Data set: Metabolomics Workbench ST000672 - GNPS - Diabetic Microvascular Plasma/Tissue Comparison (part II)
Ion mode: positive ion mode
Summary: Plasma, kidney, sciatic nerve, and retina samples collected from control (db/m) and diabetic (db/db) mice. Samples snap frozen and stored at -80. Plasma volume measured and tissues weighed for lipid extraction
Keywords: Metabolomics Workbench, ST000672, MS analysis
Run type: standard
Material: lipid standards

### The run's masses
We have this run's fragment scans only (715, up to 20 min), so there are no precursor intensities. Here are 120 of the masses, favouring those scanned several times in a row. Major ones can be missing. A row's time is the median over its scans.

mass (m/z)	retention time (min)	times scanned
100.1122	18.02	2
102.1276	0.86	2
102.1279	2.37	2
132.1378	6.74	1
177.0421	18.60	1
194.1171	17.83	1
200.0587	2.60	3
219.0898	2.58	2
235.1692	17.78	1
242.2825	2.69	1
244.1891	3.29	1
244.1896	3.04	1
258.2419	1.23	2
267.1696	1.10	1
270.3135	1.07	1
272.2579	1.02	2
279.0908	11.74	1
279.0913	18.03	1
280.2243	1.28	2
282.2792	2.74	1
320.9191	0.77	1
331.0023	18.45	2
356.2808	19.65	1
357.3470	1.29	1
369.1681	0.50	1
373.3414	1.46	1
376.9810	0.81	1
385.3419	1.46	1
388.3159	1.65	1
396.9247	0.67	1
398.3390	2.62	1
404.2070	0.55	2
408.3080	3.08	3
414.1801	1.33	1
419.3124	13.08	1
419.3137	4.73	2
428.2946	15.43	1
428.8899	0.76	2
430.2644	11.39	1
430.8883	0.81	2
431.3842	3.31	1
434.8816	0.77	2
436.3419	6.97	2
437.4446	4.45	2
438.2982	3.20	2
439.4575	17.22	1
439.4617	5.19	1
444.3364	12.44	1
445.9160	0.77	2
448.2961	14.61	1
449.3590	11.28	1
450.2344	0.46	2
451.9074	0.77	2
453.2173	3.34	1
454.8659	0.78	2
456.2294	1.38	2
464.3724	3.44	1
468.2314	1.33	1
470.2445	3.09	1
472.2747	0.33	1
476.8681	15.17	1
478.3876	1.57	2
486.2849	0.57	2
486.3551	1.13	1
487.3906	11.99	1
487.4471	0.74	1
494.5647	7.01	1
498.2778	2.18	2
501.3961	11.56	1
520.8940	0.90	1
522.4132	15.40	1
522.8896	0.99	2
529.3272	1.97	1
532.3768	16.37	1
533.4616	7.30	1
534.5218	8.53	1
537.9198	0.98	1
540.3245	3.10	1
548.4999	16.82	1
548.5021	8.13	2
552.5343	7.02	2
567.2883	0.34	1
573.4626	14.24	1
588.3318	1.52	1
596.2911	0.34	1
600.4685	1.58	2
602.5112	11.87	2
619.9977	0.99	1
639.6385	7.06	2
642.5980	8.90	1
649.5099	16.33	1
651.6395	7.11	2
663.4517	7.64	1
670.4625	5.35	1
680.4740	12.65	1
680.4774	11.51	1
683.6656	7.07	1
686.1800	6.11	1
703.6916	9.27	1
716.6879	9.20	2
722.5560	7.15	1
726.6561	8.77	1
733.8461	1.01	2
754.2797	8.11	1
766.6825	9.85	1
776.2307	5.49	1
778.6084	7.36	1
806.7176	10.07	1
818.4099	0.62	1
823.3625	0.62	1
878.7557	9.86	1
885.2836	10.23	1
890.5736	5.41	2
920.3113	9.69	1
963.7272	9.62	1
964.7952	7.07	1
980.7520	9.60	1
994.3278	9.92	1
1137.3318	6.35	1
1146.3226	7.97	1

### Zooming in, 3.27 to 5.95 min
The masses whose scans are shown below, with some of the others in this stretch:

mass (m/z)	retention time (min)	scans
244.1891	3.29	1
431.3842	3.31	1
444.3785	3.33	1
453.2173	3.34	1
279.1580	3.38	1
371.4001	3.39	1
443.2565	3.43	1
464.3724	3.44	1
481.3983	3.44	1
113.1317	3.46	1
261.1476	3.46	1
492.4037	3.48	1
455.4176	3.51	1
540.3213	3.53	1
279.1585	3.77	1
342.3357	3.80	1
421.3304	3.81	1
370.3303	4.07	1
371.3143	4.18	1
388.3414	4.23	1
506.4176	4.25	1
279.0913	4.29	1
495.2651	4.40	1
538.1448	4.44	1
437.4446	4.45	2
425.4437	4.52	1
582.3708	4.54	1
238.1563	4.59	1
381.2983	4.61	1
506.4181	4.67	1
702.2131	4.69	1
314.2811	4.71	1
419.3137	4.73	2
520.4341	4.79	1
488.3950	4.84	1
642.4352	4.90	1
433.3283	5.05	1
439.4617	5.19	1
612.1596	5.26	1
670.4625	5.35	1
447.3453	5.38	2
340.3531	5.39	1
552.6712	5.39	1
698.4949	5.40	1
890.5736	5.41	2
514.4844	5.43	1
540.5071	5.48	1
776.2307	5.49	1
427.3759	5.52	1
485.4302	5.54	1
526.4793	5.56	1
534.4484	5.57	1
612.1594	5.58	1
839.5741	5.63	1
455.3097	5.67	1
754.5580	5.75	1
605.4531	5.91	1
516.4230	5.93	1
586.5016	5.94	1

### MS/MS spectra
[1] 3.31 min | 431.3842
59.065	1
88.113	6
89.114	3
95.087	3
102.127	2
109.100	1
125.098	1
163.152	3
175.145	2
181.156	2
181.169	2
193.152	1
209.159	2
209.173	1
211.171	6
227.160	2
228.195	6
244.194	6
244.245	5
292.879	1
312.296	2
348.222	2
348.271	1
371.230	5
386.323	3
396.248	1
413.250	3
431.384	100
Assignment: By mass alone: 125.098 C8H13O+, 102.127 C6H16N+, 95.087 C7H11+, 88.113 C5H14N+. Formula: undetermined. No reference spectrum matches.

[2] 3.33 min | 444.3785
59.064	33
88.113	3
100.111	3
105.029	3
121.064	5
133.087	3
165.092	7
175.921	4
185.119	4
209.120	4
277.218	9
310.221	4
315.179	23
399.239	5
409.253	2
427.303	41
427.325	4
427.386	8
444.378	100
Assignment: By mass alone: 100.111 C6H14N+, 88.113 C5H14N+. Formula: undetermined. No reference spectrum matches.

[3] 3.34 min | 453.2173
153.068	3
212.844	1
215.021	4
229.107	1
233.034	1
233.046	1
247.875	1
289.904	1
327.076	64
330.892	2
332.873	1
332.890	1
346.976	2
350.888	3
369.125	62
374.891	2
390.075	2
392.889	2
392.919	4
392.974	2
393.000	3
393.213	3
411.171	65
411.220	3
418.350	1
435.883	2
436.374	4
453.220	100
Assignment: Likely formula C27H33O4P ([M+H]+, ion C27H34O4P+). Confidence 0.97.
Peaks: 153.068 C5H14O3P+; 327.076 C18H16O4P+; 369.125 C21H22O4P+ (loss of C6H12); 411.171 C24H28O4P+ (loss of C3H6); 453.220 precursor
Ranked candidates for C27H33O4P [M+H]+: Tris(4-isopropylphenyl) phosphate, CC(C)c1ccc(OP(=O)(Oc2ccc(C(C)C)cc2)Oc2ccc(C(C)C)cc2)cc1: 0.23; Tris(2-isopropylphenyl) phosphate, CC(C)c1ccccc1OP(=O)(Oc1ccccc1C(C)C)Oc1ccccc1C(C)C: 0.11; not listed: 0.66

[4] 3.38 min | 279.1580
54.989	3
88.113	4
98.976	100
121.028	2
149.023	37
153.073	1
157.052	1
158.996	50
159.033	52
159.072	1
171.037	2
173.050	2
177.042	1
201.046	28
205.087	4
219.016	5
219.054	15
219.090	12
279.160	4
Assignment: Best ion formula, uncertain: C16H23O4+. May be an in-source fragment. Some main peaks are unassigned, so the spectrum may be mixed.

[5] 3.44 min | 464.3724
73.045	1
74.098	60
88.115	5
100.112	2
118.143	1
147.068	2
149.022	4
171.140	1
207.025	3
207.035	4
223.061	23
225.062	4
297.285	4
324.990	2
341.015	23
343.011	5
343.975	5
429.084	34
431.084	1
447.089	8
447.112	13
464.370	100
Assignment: Best ion formula, uncertain: C28H50NO4+. A better scan would help confirm this.

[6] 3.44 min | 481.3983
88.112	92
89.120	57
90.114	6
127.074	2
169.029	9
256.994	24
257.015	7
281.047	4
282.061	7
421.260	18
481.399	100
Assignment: Best ion formula, uncertain: C28H53N2O4+. Another ion of the same compound would help confirm this.

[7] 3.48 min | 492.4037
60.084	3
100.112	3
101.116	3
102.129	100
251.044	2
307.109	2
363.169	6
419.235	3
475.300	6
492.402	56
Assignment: Best ion formula, uncertain: C30H54NO4+. A better scan would help confirm this. Confidence 0.80.

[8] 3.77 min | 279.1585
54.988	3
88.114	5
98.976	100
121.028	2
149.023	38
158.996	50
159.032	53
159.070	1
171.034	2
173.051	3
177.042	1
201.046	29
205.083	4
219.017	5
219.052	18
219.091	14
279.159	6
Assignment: Probably not a sample metabolite as such: calcium adduct ion, CaC10H27N2O4+. Confidence 0.73.

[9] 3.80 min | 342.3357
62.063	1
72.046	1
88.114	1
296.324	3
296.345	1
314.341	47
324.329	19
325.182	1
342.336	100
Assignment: Likely formula C21H43NO2 ([M+H]+, ion C21H44NO2+). Confidence 0.89.
Peaks: 314.341 C20H44NO+ (loss of CO); 324.329 C21H42NO+ (loss of H2O); 342.336 precursor

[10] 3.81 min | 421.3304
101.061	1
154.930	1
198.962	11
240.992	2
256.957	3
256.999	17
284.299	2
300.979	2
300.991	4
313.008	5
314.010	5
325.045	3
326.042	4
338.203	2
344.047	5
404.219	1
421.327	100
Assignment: Best ion formula, uncertain: C24H46NaO4+. Another ion of the same compound would help confirm this.

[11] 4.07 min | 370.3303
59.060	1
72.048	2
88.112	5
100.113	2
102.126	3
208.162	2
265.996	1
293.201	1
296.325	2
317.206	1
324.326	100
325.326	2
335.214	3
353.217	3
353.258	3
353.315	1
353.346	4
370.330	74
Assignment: Likely formula C22H43NO3 ([M+H]+, ion C22H44NO3+). Confidence 0.90. Likely class: Carboxylic acids and derivatives. A better scan would help confirm this.
Peaks: 88.112 C5H14N+; 324.326 C21H42NO+ (loss of CH2O2); 370.330 precursor

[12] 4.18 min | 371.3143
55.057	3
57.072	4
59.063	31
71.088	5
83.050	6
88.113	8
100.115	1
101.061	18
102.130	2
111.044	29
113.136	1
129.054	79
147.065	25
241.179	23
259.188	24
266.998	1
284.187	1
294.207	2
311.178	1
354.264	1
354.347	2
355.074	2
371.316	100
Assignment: The ion is C22H43O4+. Confidence 1.00. Likely class: Fatty Acyls.
Peaks: 83.050 C5H7O+; 101.061 C5H9O2+; 111.044 C6H7O2+; 129.054 C6H9O3+; 147.065 C6H11O4+; 241.179 C14H25O3+; 259.188 C14H27O4+; 371.316 precursor

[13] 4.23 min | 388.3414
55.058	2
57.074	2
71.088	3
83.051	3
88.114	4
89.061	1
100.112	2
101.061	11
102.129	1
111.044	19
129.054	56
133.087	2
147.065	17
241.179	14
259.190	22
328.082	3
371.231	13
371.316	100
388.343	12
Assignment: The ion is C22H46NO4+. Confidence 1.00. Likely class: Fatty Acyls.
Peaks: 101.061 C5H9O2+; 111.044 C6H7O2+; 129.054 C6H9O3+; 147.065 C6H11O4+; 259.190 C14H27O4+; 371.316 C22H43O4+ (loss of NH3); 388.343 precursor

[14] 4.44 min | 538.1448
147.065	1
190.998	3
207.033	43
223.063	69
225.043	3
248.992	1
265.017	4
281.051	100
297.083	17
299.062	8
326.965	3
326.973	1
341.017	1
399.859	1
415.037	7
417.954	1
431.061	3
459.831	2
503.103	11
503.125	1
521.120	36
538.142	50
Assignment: Likely siloxane background ion. Confidence 0.95.

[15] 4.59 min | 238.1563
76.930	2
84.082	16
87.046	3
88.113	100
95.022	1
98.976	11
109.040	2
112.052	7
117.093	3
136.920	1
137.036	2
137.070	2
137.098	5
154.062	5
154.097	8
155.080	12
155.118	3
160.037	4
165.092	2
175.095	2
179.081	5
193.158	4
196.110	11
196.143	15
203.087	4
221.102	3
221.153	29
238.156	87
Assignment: Mass differences fit C3H6 to 196.110. By mass alone: 88.113 C5H14N+, 84.082 C5H10N+. Tentative formulas, best first: C10H25NO3P+, score 0.14. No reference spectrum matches.

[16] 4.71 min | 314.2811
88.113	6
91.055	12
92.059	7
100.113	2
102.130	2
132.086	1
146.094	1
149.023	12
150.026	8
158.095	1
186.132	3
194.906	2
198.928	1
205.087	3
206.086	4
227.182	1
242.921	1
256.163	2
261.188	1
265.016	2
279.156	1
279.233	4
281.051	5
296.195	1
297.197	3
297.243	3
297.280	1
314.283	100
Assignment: By mass alone: 100.113 C6H14N+, 91.055 C7H7+, 88.113 C5H14N+. Formula: undetermined. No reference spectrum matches.

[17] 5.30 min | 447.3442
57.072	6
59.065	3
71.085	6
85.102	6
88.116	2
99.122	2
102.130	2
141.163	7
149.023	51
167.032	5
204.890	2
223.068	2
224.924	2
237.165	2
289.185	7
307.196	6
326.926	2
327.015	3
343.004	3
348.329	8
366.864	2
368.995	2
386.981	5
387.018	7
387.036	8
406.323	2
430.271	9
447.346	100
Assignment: Likely formula C28H46O4 ([M+H]+, ion C28H47O4+). Confidence 0.91. Likely class: Benzene and substituted derivatives.
Peaks: 71.085 C5H11+; 85.102 C6H13+; 141.163 C10H21+; 149.023 C8H5O3+; 447.346 precursor

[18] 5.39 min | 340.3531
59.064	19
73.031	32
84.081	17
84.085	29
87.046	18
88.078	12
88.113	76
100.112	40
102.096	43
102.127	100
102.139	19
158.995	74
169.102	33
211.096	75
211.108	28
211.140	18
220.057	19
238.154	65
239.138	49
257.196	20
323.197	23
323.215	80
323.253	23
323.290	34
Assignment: By mass alone: 102.127 C6H16N+, 100.112 C6H14N+, 88.113 C5H14N+, 84.081 C5H10N+. Formula: undetermined. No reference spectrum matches.

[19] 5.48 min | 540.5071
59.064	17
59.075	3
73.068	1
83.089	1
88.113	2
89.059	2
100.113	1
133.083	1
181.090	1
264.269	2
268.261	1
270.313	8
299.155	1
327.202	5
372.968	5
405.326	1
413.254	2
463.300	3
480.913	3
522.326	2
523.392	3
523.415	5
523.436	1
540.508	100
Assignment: By mass alone: 89.059 C4H9O2+, 88.113 C5H14N+. Formula: undetermined. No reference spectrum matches.

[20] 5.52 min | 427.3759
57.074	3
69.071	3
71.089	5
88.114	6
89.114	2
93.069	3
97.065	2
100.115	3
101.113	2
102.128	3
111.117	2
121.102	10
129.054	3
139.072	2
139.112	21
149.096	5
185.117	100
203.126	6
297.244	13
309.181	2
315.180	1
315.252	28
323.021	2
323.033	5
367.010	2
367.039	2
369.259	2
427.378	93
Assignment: Likely formula C26H50O4 ([M+H]+, ion C26H51O4+). Confidence 0.97. Likely class: Fatty Acyls.
Peaks: 121.102 C9H13+; 139.112 C9H15O+; 149.096 C10H13O+; 185.117 C10H17O3+; 297.244 C18H33O3+; 315.252 C18H35O4+; 427.378 precursor

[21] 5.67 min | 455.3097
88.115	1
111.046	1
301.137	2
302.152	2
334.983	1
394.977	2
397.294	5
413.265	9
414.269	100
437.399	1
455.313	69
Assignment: Tentative formulas, best first: C24H43N2O6+, score 0.11. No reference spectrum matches.

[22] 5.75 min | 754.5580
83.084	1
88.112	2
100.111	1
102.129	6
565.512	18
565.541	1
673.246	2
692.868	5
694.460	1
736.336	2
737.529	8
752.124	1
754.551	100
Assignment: Best ion formula, uncertain: C39H81NO10P+. Confidence 0.51.
Peaks: 83.084 C6H11+; 737.529 C39H78O10P+ (loss of NH3); 754.551 precursor

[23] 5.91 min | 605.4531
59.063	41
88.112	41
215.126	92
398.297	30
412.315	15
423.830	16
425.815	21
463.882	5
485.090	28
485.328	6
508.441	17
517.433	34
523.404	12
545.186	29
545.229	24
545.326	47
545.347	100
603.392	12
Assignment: Best ion formula, uncertain: C32H65N2O6S+. Another ion of the same compound would help confirm this.

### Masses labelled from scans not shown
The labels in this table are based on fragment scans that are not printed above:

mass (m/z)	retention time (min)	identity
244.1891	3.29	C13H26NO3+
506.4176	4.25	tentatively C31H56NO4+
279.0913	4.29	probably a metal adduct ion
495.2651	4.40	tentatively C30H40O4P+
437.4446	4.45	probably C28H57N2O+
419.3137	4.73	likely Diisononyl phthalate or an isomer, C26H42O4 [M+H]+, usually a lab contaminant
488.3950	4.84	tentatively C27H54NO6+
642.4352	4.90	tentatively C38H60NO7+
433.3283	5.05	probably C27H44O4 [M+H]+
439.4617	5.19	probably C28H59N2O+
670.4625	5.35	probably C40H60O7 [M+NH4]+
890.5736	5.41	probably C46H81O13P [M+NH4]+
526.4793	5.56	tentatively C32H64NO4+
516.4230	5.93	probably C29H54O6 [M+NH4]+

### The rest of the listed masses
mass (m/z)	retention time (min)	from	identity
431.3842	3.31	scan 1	unknown
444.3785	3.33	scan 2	unknown
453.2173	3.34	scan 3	probably C27H33O4P [M+H]+
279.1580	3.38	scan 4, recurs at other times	tentatively C16H23O4+ (the spectrum may be mixed) (perhaps background, or a peak's tail)
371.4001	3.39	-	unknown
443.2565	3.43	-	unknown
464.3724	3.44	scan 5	tentatively C28H50NO4+
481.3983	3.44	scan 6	tentatively C28H53N2O4+
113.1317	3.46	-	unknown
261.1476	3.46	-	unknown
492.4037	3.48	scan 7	tentatively C30H54NO4+
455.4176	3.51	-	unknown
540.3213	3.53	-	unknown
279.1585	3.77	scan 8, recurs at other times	probably a calcium adduct ion (perhaps background, or a peak's tail)
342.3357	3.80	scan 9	probably C21H43NO2 [M+H]+
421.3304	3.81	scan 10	tentatively C24H46NaO4+
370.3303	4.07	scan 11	probably C22H43NO3 [M+H]+
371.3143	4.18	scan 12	C22H43O4+
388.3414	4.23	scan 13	C22H46NO4+
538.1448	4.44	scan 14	probably a siloxane background ion
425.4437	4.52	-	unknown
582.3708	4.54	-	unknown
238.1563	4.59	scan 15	unknown
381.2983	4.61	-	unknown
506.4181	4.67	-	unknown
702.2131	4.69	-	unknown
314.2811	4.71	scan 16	unknown
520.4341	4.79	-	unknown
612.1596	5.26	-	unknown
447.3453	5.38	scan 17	probably C28H46O4 [M+H]+
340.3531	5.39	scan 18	unknown
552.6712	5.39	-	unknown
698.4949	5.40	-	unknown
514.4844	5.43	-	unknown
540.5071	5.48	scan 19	unknown
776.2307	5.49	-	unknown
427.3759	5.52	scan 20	probably C26H50O4 [M+H]+
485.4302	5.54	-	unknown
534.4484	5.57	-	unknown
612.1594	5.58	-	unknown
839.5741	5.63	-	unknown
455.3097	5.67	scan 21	unknown
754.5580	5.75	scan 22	tentatively C39H81NO10P+
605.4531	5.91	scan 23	tentatively C32H65N2O6S+
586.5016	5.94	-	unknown